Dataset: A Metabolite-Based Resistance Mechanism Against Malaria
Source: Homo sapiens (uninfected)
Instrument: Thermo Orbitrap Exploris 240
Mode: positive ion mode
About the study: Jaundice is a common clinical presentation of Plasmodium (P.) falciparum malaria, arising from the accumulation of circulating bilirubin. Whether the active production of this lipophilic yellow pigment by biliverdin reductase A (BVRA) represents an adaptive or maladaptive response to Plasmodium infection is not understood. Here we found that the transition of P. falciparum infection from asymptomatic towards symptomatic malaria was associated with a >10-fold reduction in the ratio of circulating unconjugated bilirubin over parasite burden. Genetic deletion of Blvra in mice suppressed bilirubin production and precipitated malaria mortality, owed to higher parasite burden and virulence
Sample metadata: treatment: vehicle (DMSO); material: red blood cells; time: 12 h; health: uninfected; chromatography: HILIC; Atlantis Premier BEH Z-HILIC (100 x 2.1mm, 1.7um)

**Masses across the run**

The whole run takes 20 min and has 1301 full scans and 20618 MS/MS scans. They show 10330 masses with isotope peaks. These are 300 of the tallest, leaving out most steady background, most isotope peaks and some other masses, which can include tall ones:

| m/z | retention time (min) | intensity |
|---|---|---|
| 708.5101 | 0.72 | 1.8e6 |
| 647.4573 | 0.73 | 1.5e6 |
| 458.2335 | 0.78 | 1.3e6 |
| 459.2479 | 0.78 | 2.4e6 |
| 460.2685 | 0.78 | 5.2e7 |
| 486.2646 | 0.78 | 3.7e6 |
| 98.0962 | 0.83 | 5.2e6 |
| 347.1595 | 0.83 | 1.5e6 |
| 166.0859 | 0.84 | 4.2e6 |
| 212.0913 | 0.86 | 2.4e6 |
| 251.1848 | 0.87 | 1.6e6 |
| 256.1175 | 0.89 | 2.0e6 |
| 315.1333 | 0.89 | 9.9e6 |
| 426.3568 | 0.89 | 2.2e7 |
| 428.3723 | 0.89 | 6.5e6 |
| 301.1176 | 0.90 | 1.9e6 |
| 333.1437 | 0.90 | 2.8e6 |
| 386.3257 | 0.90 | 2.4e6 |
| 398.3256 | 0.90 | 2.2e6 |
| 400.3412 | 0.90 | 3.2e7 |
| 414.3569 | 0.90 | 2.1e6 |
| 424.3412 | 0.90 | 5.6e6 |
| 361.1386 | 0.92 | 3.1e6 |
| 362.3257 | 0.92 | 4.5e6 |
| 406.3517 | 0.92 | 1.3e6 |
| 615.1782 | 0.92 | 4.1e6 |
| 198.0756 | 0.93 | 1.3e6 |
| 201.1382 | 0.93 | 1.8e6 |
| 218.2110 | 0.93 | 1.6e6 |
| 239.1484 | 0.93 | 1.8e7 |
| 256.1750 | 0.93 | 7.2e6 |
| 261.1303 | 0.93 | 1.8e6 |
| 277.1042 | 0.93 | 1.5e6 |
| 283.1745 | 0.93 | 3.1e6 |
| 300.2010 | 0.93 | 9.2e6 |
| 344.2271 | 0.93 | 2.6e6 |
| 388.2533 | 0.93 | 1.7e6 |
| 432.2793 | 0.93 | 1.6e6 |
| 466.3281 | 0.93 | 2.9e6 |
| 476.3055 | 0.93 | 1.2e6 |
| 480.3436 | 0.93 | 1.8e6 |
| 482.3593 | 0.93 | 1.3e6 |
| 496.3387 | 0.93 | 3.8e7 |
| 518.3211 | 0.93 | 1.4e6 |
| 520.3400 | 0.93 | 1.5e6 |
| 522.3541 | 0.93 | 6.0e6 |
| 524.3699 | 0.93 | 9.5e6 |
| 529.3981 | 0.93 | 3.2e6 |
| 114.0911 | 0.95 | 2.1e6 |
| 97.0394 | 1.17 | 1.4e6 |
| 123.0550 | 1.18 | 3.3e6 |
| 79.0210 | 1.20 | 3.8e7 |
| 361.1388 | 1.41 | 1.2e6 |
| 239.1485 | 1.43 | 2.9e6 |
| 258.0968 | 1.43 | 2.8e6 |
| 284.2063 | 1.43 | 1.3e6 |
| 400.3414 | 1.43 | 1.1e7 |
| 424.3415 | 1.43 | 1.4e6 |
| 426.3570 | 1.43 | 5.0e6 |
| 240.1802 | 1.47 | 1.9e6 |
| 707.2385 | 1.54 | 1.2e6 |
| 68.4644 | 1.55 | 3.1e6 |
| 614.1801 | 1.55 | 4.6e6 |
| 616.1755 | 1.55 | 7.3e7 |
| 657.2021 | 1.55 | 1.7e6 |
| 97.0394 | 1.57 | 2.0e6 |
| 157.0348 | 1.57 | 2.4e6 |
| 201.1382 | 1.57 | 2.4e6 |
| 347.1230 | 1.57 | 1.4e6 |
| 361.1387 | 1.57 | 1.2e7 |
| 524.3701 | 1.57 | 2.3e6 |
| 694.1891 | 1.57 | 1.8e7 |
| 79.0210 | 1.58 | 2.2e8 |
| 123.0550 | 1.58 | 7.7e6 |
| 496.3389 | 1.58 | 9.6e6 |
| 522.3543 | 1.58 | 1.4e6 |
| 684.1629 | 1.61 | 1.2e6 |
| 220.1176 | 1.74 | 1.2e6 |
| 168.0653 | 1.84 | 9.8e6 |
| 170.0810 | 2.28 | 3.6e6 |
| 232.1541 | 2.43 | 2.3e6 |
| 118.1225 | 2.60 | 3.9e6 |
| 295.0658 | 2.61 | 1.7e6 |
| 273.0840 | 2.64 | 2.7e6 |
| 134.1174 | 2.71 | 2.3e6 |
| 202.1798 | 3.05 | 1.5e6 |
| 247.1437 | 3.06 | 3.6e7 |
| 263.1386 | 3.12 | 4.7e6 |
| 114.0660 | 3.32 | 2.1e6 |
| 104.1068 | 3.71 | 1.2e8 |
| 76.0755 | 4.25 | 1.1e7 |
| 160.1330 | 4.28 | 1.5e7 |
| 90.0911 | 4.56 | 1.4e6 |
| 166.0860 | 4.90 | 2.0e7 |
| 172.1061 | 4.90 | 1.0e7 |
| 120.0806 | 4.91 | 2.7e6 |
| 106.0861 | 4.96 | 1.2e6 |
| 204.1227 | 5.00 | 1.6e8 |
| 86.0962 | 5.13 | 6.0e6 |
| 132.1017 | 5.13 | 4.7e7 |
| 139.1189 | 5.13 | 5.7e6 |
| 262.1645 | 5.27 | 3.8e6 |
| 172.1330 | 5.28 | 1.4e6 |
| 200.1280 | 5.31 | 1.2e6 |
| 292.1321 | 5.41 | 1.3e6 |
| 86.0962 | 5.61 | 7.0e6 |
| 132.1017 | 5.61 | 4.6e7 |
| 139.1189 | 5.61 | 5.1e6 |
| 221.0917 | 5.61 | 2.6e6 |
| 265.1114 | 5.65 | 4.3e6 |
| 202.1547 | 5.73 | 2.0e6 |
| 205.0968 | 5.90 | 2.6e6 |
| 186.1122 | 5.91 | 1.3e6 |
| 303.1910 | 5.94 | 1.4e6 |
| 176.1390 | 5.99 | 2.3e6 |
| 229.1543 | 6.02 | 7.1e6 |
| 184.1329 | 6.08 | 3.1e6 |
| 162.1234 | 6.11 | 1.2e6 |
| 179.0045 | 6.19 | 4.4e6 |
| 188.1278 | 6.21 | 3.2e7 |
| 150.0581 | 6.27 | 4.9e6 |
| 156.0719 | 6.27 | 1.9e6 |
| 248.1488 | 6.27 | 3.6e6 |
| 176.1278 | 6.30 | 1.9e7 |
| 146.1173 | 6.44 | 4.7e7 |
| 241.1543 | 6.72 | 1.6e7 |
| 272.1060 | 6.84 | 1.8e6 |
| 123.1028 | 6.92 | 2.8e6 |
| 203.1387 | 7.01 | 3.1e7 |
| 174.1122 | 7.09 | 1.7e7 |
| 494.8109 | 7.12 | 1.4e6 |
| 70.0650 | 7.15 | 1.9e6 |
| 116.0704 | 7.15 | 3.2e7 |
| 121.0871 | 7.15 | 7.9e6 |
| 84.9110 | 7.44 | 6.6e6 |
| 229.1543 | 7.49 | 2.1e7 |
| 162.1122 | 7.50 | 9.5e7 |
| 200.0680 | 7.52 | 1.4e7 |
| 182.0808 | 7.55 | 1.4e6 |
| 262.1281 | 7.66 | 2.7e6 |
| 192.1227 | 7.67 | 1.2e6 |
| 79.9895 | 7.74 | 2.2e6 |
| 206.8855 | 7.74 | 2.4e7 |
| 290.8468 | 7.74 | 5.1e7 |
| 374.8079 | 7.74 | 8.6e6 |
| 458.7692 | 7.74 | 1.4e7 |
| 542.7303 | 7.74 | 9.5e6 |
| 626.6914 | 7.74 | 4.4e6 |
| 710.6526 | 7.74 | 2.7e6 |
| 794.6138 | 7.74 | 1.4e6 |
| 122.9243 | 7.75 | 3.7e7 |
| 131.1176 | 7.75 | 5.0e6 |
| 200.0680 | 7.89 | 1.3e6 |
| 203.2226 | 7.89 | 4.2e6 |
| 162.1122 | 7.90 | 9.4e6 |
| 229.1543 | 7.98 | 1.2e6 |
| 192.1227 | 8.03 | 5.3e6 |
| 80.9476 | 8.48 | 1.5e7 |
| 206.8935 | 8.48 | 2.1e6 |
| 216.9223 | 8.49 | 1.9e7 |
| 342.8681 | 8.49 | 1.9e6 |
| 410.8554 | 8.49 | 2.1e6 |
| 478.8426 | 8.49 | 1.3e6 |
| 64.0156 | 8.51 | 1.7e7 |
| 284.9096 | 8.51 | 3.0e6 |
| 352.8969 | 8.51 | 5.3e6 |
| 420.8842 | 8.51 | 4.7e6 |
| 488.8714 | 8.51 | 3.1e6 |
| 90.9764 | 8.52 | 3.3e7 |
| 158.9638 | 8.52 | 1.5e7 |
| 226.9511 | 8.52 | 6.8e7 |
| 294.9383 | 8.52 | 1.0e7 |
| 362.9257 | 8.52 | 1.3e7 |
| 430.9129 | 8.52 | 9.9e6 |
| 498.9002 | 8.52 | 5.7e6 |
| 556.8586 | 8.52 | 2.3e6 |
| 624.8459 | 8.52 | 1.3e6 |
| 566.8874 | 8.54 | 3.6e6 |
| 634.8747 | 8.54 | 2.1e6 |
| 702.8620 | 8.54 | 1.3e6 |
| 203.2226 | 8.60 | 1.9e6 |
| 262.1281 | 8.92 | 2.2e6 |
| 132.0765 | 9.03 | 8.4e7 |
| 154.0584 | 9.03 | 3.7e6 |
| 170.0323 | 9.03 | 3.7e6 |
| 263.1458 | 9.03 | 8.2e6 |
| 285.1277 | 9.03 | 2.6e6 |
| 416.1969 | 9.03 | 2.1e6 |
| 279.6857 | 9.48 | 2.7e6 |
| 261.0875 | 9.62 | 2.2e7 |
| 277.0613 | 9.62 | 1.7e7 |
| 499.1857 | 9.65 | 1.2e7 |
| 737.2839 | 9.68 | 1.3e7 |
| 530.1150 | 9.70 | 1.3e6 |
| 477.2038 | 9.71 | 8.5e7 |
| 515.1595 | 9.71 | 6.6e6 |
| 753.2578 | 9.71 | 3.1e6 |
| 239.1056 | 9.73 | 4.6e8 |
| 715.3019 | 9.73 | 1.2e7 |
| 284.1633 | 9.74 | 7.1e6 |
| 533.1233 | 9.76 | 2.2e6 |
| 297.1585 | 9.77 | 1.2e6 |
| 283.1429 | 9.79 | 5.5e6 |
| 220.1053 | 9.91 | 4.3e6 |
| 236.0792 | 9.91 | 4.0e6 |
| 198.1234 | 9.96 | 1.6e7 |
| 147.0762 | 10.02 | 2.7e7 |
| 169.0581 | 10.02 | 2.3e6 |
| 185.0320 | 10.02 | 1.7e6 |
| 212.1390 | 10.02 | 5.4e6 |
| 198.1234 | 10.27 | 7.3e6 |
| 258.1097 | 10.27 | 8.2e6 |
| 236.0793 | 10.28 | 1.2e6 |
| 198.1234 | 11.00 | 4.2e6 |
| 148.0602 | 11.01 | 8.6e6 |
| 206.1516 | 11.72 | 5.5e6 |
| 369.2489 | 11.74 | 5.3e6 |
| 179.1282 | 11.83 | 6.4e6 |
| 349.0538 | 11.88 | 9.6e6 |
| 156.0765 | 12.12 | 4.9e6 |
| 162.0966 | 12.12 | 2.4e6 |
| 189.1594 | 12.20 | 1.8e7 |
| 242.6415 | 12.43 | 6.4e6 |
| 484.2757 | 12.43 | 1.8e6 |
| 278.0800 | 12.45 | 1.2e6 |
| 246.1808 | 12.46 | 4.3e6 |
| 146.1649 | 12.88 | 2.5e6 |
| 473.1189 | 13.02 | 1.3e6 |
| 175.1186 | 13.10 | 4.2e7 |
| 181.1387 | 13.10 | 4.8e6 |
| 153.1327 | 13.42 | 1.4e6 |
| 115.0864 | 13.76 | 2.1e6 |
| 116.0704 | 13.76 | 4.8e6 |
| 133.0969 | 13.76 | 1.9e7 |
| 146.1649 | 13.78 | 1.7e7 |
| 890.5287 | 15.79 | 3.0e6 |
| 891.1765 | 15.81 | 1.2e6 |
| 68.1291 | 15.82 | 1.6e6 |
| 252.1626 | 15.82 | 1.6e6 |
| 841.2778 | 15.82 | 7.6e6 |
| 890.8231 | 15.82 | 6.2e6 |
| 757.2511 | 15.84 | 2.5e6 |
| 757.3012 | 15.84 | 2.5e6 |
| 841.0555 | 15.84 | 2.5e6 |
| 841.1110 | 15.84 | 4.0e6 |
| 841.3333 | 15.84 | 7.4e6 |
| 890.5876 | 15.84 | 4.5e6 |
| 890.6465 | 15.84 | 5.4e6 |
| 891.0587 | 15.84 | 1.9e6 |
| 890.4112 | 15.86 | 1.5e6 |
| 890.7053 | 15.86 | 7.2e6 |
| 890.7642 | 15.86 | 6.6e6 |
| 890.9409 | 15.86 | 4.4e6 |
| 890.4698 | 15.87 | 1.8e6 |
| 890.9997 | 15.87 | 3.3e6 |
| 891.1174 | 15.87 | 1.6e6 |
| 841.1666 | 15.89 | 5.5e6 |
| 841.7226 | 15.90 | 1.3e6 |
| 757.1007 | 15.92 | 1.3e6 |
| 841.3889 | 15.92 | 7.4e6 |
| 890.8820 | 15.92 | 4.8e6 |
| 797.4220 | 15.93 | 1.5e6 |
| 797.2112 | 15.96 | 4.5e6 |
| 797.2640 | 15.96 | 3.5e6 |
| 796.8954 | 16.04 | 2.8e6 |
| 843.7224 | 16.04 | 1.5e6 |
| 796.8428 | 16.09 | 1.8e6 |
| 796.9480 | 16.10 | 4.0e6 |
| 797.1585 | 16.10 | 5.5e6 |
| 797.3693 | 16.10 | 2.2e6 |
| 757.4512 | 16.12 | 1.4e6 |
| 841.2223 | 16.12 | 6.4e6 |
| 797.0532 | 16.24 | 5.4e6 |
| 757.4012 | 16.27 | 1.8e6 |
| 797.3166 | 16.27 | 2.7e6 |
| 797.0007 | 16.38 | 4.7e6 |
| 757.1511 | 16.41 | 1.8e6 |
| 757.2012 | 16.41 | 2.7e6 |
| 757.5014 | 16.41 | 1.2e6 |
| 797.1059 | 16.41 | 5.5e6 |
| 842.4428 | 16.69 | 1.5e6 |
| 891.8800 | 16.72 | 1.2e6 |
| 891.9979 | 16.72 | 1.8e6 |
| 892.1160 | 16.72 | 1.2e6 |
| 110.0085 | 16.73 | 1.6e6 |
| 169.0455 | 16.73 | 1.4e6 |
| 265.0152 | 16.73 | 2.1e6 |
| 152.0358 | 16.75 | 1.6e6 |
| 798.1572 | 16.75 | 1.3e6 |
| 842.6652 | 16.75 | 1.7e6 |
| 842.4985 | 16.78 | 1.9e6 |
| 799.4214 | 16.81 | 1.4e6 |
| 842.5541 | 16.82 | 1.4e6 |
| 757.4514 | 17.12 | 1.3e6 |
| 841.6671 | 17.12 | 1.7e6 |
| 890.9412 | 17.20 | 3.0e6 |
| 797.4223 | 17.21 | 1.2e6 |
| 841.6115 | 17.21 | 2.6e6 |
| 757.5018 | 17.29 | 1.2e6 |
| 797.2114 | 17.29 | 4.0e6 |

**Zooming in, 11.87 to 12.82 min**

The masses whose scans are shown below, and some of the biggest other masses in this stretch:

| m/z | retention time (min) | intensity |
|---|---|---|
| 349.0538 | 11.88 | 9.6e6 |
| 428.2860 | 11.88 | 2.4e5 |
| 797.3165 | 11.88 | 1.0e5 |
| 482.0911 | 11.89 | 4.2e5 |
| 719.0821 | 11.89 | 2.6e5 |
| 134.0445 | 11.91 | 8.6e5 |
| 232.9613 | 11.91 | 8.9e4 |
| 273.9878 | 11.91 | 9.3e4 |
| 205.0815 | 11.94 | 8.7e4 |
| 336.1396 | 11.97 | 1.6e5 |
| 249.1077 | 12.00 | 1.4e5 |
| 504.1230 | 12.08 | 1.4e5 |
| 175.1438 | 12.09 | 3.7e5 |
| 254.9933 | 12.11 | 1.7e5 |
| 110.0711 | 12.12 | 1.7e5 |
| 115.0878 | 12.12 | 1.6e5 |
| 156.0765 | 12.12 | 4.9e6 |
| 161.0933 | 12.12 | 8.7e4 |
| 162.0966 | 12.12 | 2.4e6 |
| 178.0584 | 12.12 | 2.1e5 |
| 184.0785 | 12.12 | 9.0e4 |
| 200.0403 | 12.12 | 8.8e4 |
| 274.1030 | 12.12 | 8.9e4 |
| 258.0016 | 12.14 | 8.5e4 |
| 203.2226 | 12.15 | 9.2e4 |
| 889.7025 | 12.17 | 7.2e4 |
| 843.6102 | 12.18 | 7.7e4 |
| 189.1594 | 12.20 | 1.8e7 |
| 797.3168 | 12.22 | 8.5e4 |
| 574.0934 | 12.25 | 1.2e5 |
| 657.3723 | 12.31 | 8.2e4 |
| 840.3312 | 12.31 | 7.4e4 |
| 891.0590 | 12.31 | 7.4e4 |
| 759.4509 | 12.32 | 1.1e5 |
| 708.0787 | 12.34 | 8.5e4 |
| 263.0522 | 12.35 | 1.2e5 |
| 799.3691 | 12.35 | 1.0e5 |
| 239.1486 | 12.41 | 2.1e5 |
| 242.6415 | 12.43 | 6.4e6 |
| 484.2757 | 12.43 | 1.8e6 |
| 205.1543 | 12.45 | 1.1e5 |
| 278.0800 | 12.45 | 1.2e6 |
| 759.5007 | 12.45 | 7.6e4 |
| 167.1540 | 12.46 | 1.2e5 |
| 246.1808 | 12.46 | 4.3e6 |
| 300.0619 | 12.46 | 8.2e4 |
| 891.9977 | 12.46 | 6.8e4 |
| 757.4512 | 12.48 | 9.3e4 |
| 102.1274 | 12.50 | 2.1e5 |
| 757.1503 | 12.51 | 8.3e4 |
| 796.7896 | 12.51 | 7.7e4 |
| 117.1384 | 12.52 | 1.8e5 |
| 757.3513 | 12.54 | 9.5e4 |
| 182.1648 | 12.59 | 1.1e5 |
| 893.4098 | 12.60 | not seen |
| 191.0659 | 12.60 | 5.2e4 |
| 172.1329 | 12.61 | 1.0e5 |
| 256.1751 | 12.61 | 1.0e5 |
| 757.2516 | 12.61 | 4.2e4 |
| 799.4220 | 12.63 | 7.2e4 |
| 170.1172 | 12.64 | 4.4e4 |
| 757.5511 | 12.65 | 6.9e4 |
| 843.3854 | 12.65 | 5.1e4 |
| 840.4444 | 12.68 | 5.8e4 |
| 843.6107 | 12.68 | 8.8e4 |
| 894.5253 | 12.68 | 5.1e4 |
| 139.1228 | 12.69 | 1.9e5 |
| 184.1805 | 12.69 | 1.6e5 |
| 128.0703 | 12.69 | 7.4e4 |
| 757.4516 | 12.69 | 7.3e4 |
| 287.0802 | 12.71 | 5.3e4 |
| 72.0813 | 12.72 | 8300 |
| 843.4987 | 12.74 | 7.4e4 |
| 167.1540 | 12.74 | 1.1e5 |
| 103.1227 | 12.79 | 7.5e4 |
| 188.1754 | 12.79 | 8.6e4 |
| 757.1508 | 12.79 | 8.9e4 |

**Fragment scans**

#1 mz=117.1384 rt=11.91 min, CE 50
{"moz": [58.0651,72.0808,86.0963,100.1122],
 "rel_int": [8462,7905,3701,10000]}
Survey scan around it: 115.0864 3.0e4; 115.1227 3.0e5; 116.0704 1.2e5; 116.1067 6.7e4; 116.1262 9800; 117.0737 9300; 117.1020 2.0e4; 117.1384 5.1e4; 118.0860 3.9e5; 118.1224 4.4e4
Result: C6H17N2+; most likely C6H16N2 as [M+H]+. No structure assigned.
Annotated peaks:
  100.1122 C6H14N+ (NH3 lost)
  86.0963 C5H12N+ (CH5N lost)
  72.0808 C4H10N+ (C2H7N lost)
  58.0651 C3H8N+ (C3H9N lost)

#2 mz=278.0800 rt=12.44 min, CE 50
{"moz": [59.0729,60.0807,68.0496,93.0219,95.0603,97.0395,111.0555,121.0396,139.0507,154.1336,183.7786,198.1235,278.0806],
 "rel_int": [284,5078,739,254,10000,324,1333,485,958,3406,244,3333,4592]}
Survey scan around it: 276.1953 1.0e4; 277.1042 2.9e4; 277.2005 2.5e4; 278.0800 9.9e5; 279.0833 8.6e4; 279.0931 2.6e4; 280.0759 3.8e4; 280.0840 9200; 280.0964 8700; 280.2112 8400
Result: C9H16N3O5S+; most likely C9H16N3O5S as [M]+. No structure assigned. Class: Carboxylic acids and derivatives.
Chance of each structure:
  C[N+](C)(C)C(Cc1cnc(S(=O)(=O)O)[nH]1)C(=O)[O-] as [M]+ (0.15)
  C[N+](C)(C)C(Cc1cn(S(=O)(=O)O)cn1)C(=O)O as [M]+ (in silico) (0.09)
  something else (0.76)
Annotated peaks:
  278.0806 C9H16N3O5S+ (precursor)
  198.1235 C9H16N3O2+ (SO3 lost)
  154.1336 C8H16N3+
  139.0507 C6H7N2O2+
  121.0396 C6H5N2O+
  111.0555 C5H7N2O+
  95.0603 C5H7N2+
  68.0496 C4H6N+
  60.0807 C3H10N+

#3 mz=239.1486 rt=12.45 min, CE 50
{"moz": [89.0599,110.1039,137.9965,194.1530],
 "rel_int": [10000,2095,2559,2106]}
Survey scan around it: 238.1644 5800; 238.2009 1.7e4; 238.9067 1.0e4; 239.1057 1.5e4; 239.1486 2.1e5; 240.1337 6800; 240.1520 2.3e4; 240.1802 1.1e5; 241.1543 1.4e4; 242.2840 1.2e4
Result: The ion is C10H23O6+.
Chance of each structure for C10H22O6 [M+H]+:
  pentaethylene glycol, OCCOCCOCCOCCOCCO (0.46)
  something else (0.54)
Annotated peaks:
  89.0599 C4H9O2+

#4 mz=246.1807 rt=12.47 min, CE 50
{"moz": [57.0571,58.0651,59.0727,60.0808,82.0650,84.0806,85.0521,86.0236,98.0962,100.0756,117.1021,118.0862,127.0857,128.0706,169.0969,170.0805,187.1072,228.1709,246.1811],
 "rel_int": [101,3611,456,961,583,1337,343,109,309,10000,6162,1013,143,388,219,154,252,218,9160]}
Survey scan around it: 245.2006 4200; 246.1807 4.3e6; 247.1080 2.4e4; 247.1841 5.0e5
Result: C11H24N3O3+; most likely C11H24N3O3 as [M]+. No structure assigned. Class: Carboxylic acids and derivatives.
Chance of each structure for C11H24N3O3 [M]+:
  C[N+](C)(C)CC(=O)NCCCCC(N)C(=O)O (0.22)
  C[N+](C)(C)CC(=O)NC(CCCCN)C(=O)O (in silico) (0.12)
  something else (0.66)
Annotated peaks:
  246.1811 C11H24N3O3+ (precursor)
  118.0862 C5H12NO2+
  117.1021 C5H13N2O+
  100.0756 C5H10NO+
  84.0806 C5H10N+
  82.0650 C5H8N+
  60.0808 C3H10N+
  58.0651 C3H8N+

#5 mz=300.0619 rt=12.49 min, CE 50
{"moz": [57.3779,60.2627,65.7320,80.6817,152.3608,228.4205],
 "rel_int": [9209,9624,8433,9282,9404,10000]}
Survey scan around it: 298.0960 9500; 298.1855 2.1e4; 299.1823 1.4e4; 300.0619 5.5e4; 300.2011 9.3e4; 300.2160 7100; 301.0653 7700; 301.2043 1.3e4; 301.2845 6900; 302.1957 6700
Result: The ion is C9H15N3NaO5S+. This ion alone may not settle the call. Some main peaks are unassigned, so the spectrum may be mixed. The spectrum may be mixed.

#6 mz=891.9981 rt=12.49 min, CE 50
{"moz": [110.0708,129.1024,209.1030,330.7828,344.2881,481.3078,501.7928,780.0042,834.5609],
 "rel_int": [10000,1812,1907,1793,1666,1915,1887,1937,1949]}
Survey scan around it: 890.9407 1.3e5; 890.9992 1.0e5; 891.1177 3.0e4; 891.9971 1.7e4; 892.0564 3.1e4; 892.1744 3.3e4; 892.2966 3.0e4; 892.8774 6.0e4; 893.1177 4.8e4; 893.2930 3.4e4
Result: By mass alone: 129.1024 C6H13N2O+, 110.0708 C5H8N3+. Formula: undetermined. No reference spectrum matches. The spectrum may be mixed.

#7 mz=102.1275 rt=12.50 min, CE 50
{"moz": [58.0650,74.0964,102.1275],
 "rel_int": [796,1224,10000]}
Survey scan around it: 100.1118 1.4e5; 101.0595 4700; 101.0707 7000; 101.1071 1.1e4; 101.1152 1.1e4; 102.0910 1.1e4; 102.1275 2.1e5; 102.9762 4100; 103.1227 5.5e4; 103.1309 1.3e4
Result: C6H16N+; most likely C6H15N as [M+H]+. No structure assigned.
Chance of each structure for C6H15N [M+H]+:
  Triethylamine, CCN(CC)CC (0.50)
  something else (0.50)
Annotated peaks:
  102.1275 C6H16N+ (precursor)
  74.0964 C4H12N+ (C2H4 lost)
  58.0650 C3H8N+ (C3H8 lost)

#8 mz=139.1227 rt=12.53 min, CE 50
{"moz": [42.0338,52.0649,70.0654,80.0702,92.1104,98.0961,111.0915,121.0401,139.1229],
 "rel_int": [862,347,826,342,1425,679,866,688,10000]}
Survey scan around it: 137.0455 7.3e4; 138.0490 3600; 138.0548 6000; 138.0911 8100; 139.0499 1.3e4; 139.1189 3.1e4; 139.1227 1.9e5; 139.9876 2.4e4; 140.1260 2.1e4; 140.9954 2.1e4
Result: The ion is C8H15N2+.
Annotated peaks:
  139.1229 C8H15N2+ (precursor)
  111.0915 C6H11N2+ (C2H4 lost)
  98.0961 C6H12N+ (C2H3N lost)
  70.0654 C4H8N+ (C4H7N lost)
  42.0338 C2H4N+ (C6H11N lost)

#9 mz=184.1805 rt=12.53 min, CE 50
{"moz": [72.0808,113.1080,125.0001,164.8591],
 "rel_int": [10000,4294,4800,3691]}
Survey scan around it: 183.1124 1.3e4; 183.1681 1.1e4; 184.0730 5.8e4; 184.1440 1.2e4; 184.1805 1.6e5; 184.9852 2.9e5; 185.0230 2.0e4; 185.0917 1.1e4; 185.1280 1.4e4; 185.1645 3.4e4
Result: C10H22N3+; most likely C10H21N3 as [M+H]+. No structure assigned.
Annotated peaks:
  113.1080 C6H13N2+ (C4H9N lost)
  72.0808 C4H10N+

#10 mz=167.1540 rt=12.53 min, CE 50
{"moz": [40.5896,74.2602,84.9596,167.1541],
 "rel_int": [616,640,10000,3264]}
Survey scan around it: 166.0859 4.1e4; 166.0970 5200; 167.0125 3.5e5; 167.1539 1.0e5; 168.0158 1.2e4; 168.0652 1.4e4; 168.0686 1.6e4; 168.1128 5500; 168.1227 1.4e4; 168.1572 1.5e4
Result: Reads as inorganic or metal-containing ion. A better scan would help confirm this. The spectrum may be mixed.

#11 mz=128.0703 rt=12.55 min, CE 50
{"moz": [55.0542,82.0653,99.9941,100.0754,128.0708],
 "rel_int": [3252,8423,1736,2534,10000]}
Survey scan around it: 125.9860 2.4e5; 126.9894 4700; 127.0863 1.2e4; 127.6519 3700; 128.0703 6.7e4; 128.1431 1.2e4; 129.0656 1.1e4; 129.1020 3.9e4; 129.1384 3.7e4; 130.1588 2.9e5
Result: The ion is C6H10NO2+.
Chance of each structure:
  O=C(O)C1=NCCCC1 as [M+H]+ (0.31)
  Isoguvacine, O=C(O)C1=CCNCC1 as [M+H]+ (0.07)
  O=C(O)C1CCC(O)CN1 as [M+H-H2O]+ (0.04)
  4-Methylene-proline, C=C1CNC(C(=O)O)C1 as [M+H]+ (0.04)
  something else (0.54)
Annotated peaks:
  128.0708 C6H10NO2+ (precursor)
  100.0754 C5H10NO+ (CO lost)
  82.0653 C5H8N+ (CH2O2 lost)
  55.0542 C4H7+ (C2H3NO2 lost)

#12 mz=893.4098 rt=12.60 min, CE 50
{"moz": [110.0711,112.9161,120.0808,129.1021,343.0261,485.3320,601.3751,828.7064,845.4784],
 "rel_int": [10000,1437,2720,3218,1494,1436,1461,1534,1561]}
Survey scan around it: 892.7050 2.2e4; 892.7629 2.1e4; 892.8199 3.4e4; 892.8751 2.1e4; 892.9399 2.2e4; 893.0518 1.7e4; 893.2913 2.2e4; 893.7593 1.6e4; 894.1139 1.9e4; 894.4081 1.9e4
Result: By mass alone: 129.1021 C6H13N2O+, 120.0808 C8H10N+, 110.0711 C5H8N3+. Formula: undetermined. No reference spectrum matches.

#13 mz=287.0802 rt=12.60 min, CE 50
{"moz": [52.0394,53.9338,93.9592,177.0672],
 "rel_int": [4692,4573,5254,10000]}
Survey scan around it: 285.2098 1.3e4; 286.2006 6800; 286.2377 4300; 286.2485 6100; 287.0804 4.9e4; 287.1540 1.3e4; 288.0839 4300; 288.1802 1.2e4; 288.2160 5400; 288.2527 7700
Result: Best ion formula, uncertain: C9H21O6P2+. A better scan would help confirm this. Some main peaks are unassigned, so the spectrum may be mixed.

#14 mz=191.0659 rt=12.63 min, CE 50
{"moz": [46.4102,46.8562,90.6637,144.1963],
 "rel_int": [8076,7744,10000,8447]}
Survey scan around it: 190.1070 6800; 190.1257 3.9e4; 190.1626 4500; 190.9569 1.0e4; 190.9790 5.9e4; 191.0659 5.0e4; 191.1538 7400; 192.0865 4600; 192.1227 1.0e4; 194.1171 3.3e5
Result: Best ion formula, uncertain: C6H11N2O5+. A better scan would help confirm this. Some main peaks are unassigned, so the spectrum may be mixed. The spectrum may be mixed.

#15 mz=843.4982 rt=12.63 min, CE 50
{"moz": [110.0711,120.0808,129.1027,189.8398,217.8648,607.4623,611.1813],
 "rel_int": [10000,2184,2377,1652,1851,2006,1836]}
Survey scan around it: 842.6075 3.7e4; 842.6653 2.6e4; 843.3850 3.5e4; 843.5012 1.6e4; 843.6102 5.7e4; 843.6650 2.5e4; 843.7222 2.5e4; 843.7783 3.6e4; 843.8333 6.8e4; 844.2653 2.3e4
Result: By mass alone: 120.0808 C8H10N+, 110.0711 C5H8N3+. Formula: undetermined. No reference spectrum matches. The spectrum may be mixed.

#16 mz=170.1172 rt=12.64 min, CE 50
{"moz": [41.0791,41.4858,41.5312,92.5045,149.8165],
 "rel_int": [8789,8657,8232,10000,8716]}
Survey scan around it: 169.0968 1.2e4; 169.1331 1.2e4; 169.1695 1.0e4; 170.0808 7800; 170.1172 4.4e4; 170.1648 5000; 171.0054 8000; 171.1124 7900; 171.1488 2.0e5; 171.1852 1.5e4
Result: The ion is C9H16NO2+. A better scan would help confirm this. Some main peaks are unassigned, so the spectrum may be mixed.

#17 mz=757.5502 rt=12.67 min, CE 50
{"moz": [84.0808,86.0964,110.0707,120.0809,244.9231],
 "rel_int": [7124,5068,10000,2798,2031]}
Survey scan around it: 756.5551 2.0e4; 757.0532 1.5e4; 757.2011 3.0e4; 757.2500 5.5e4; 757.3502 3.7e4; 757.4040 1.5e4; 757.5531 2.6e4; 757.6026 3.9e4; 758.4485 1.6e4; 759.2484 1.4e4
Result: By mass alone: 120.0809 C8H10N+, 110.0707 C5H8N3+, 86.0964 C5H12N+, 84.0808 C5H10N+. Formula: undetermined. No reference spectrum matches. The spectrum may be mixed.

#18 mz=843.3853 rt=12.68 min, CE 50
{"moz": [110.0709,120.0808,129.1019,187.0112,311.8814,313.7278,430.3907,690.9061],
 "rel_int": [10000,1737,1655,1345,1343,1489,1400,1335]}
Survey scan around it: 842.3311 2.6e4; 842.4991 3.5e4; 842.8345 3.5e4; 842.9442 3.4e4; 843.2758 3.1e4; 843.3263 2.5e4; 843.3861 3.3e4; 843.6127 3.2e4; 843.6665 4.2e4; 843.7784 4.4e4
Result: By mass alone: 129.1019 C6H13N2O+, 120.0808 C8H10N+, 110.0709 C5H8N3+. Formula: undetermined. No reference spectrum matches. The spectrum may be mixed.

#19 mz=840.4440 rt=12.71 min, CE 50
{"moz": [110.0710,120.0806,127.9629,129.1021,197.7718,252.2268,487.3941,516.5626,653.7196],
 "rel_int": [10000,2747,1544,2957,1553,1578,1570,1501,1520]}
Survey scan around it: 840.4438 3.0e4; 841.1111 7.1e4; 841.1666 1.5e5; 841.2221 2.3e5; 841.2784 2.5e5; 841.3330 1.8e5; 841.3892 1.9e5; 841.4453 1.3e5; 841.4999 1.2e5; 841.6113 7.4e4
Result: By mass alone: 129.1021 C6H13N2O+, 120.0806 C8H10N+, 110.0710 C5H8N3+. Formula: undetermined. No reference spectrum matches. The spectrum may be mixed.

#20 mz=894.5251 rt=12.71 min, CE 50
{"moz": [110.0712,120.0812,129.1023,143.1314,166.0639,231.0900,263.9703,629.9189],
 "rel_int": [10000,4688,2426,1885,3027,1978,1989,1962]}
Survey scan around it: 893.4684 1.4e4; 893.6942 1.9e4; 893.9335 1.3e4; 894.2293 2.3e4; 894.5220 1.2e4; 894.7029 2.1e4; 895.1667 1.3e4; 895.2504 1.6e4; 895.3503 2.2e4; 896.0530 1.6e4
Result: By mass alone: 129.1023 C6H13N2O+, 110.0712 C5H8N3+. Formula: undetermined. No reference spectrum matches. The spectrum may be mixed.

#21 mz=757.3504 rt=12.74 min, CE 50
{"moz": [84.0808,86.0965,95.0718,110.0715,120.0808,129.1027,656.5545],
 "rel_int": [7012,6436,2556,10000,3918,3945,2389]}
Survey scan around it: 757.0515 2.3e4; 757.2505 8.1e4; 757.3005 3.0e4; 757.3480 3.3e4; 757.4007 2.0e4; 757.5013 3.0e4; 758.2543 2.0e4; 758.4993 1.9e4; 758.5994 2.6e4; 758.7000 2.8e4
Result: By mass alone: 120.0808 C8H10N+, 110.0715 C5H8N3+, 86.0965 C5H12N+, 84.0808 C5H10N+. Formula: undetermined. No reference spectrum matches. The spectrum may be mixed.

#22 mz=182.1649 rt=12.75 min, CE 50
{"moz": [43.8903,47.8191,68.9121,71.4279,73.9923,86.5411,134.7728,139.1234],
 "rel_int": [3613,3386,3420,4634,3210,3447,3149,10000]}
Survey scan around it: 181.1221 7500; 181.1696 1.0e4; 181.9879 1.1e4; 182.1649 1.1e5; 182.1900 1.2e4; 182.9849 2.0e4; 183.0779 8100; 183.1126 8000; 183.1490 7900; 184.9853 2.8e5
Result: Best ion formula, uncertain: C10H20N3+. Some main peaks are unassigned, so the spectrum may be mixed.

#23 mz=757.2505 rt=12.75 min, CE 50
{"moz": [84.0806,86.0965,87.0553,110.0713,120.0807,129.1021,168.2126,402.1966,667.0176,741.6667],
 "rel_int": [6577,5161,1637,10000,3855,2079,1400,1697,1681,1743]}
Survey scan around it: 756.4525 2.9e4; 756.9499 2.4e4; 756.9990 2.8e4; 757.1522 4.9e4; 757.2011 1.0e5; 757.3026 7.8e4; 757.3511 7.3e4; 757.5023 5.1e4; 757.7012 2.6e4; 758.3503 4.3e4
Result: By mass alone: 129.1021 C6H13N2O+, 120.0807 C8H10N+, 110.0713 C5H8N3+, 87.0553 C3H7N2O+, 86.0965 C5H12N+, 84.0806 C5H10N+. Formula: undetermined. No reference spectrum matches.

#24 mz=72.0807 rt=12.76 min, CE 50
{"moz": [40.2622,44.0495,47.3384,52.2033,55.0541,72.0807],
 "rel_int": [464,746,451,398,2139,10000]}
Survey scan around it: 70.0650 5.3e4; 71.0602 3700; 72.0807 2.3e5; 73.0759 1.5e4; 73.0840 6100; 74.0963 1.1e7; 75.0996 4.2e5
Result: C4H10N+; most likely C4H9N as [M+H]+. No structure assigned.
Chance of each structure:
  Pyrrolidine, C1CCNC1 as [M+H]+ (0.22)
  1-aminobutan-2-ol, CCC(O)CN as [M+H-H2O]+ (0.03)
  something else (0.75)
Annotated peaks:
  72.0807 C4H10N+ (precursor)
  55.0541 C4H7+ (NH3 lost)
  44.0495 C2H6N+ (C2H4 lost)

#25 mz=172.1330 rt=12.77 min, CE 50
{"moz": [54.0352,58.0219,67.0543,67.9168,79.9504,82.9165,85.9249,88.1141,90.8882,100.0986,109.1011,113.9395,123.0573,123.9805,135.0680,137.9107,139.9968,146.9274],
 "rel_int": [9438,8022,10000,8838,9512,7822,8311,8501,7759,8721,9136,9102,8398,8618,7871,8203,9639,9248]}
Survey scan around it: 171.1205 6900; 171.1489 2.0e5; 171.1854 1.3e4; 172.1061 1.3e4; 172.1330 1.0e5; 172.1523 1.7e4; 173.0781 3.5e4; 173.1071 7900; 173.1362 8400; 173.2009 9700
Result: The ion is C9H18NO2+. Some main peaks are unassigned, so the spectrum may be mixed.

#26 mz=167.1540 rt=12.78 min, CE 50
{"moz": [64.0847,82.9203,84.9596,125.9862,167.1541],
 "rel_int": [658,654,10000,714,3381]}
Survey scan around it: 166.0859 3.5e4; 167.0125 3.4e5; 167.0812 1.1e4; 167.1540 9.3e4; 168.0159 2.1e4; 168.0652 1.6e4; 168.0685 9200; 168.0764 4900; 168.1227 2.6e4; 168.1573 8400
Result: Best ion formula, uncertain: C10H19N2+. Some main peaks are unassigned, so the spectrum may be mixed. The spectrum may be mixed.

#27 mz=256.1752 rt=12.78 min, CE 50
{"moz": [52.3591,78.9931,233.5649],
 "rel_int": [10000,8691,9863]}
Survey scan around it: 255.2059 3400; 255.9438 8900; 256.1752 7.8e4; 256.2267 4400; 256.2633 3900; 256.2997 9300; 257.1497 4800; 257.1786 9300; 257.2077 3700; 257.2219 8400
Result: The ion is C10H26NO6+. This ion alone may not settle the call. Some main peaks are unassigned, so the spectrum may be mixed.

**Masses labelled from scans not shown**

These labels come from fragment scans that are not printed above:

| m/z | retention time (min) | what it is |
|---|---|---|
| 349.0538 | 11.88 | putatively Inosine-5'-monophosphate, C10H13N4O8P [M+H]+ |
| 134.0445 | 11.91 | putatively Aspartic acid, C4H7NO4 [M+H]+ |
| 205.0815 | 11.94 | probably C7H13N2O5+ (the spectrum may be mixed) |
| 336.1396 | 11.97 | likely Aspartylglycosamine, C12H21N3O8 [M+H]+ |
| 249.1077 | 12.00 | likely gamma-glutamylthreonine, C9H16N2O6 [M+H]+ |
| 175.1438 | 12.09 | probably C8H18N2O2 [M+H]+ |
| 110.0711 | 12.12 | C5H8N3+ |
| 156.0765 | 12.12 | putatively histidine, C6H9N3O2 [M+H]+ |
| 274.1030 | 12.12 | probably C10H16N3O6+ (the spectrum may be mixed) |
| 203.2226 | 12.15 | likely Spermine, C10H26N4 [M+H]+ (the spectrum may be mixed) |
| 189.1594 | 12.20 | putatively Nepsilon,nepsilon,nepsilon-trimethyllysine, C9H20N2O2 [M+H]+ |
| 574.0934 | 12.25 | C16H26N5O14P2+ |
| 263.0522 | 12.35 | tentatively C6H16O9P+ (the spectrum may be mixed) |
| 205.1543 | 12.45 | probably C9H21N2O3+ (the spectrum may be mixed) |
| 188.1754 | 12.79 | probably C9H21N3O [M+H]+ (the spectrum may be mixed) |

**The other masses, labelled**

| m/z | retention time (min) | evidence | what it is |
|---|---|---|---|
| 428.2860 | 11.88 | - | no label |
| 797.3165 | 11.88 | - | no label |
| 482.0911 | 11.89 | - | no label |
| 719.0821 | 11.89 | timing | probably [2M+Na]+ of the molecule that gives 349.0538 (putatively Inosine-5'-monophosphate) |
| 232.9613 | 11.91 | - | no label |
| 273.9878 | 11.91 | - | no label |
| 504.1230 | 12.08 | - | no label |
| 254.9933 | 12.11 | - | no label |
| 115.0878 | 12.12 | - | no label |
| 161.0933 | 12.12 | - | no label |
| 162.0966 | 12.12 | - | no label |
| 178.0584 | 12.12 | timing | probably [M+Na]+ of the molecule that gives 156.0765 (putatively histidine) |
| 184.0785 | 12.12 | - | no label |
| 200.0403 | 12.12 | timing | probably [M+2Na-H]+ of the molecule that gives 156.0765 (putatively histidine) |
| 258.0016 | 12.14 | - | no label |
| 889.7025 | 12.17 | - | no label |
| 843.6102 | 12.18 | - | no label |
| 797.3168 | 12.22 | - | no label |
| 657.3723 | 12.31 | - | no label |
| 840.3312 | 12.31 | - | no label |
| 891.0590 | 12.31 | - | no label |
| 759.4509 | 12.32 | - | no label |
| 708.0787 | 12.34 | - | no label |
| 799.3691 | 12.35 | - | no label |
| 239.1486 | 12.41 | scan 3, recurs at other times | C10H23O6+ (perhaps background, or a peak's tail) |
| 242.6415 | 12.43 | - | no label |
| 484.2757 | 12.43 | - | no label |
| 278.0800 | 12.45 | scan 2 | probably C9H16N3O5S [M]+ |
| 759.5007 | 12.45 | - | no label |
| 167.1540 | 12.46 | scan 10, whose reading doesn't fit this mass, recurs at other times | no label (perhaps background, or a peak's tail) |
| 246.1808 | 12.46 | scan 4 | probably C11H24N3O3 [M]+ |
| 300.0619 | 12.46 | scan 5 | probably C9H15N3NaO5S+ (the spectrum may be mixed) |
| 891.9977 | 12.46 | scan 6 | no label |
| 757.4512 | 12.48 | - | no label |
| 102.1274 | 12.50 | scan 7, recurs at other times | probably C6H15N [M+H]+ (perhaps background, or a peak's tail) |
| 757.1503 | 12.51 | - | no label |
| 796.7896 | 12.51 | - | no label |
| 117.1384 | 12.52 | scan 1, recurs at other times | probably C6H16N2 [M+H]+ (perhaps background, or a peak's tail) |
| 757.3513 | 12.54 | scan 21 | no label |
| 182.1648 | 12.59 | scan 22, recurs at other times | tentatively C10H20N3+ (the spectrum may be mixed) (perhaps background, or a peak's tail) |
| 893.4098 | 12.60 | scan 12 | no label |
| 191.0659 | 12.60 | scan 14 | tentatively C6H11N2O5+ (the spectrum may be mixed) |
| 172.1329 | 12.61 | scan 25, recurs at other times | probably C9H18NO2+ (the spectrum may be mixed) (perhaps background, or a peak's tail) |
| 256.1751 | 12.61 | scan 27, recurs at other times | probably C10H26NO6+ (the spectrum may be mixed) (perhaps background, or a peak's tail) |
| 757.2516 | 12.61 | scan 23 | no label |
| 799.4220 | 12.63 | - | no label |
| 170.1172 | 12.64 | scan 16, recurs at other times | probably C9H16NO2+ (the spectrum may be mixed) (perhaps background, or a peak's tail) |
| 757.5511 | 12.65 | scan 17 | no label |
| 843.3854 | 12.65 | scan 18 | no label |
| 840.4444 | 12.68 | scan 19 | no label |
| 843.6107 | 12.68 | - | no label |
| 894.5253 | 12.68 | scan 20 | no label |
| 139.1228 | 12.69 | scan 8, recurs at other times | C8H15N2+ (perhaps background, or a peak's tail) |
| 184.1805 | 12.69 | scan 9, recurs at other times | probably C10H21N3 [M+H]+ (perhaps background, or a peak's tail) |
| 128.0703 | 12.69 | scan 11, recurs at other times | C6H10NO2+ (perhaps background, or a peak's tail) |
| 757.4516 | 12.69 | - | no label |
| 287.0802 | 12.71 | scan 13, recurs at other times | tentatively C9H21O6P2+ (the spectrum may be mixed) (perhaps background, or a peak's tail) |
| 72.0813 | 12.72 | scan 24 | probably C4H9N [M+H]+ |
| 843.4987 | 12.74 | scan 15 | no label |
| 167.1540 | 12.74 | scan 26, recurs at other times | tentatively C10H19N2+ (the spectrum may be mixed) (perhaps background, or a peak's tail) |
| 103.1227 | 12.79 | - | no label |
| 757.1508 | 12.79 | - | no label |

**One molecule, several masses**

- At 11.88 min, 2 masses probably come from one molecule, putatively Inosine-5'-monophosphate (C10H13N4O8P): 349.0538 [M+H]+ and 719.0821 [2M+Na]+.
- At 12.12 min, 3 masses probably come from one molecule, putatively histidine (C6H9N3O2): 156.0765 [M+H]+, 178.0584 [M+Na]+ and 200.0403 [M+2Na-H]+.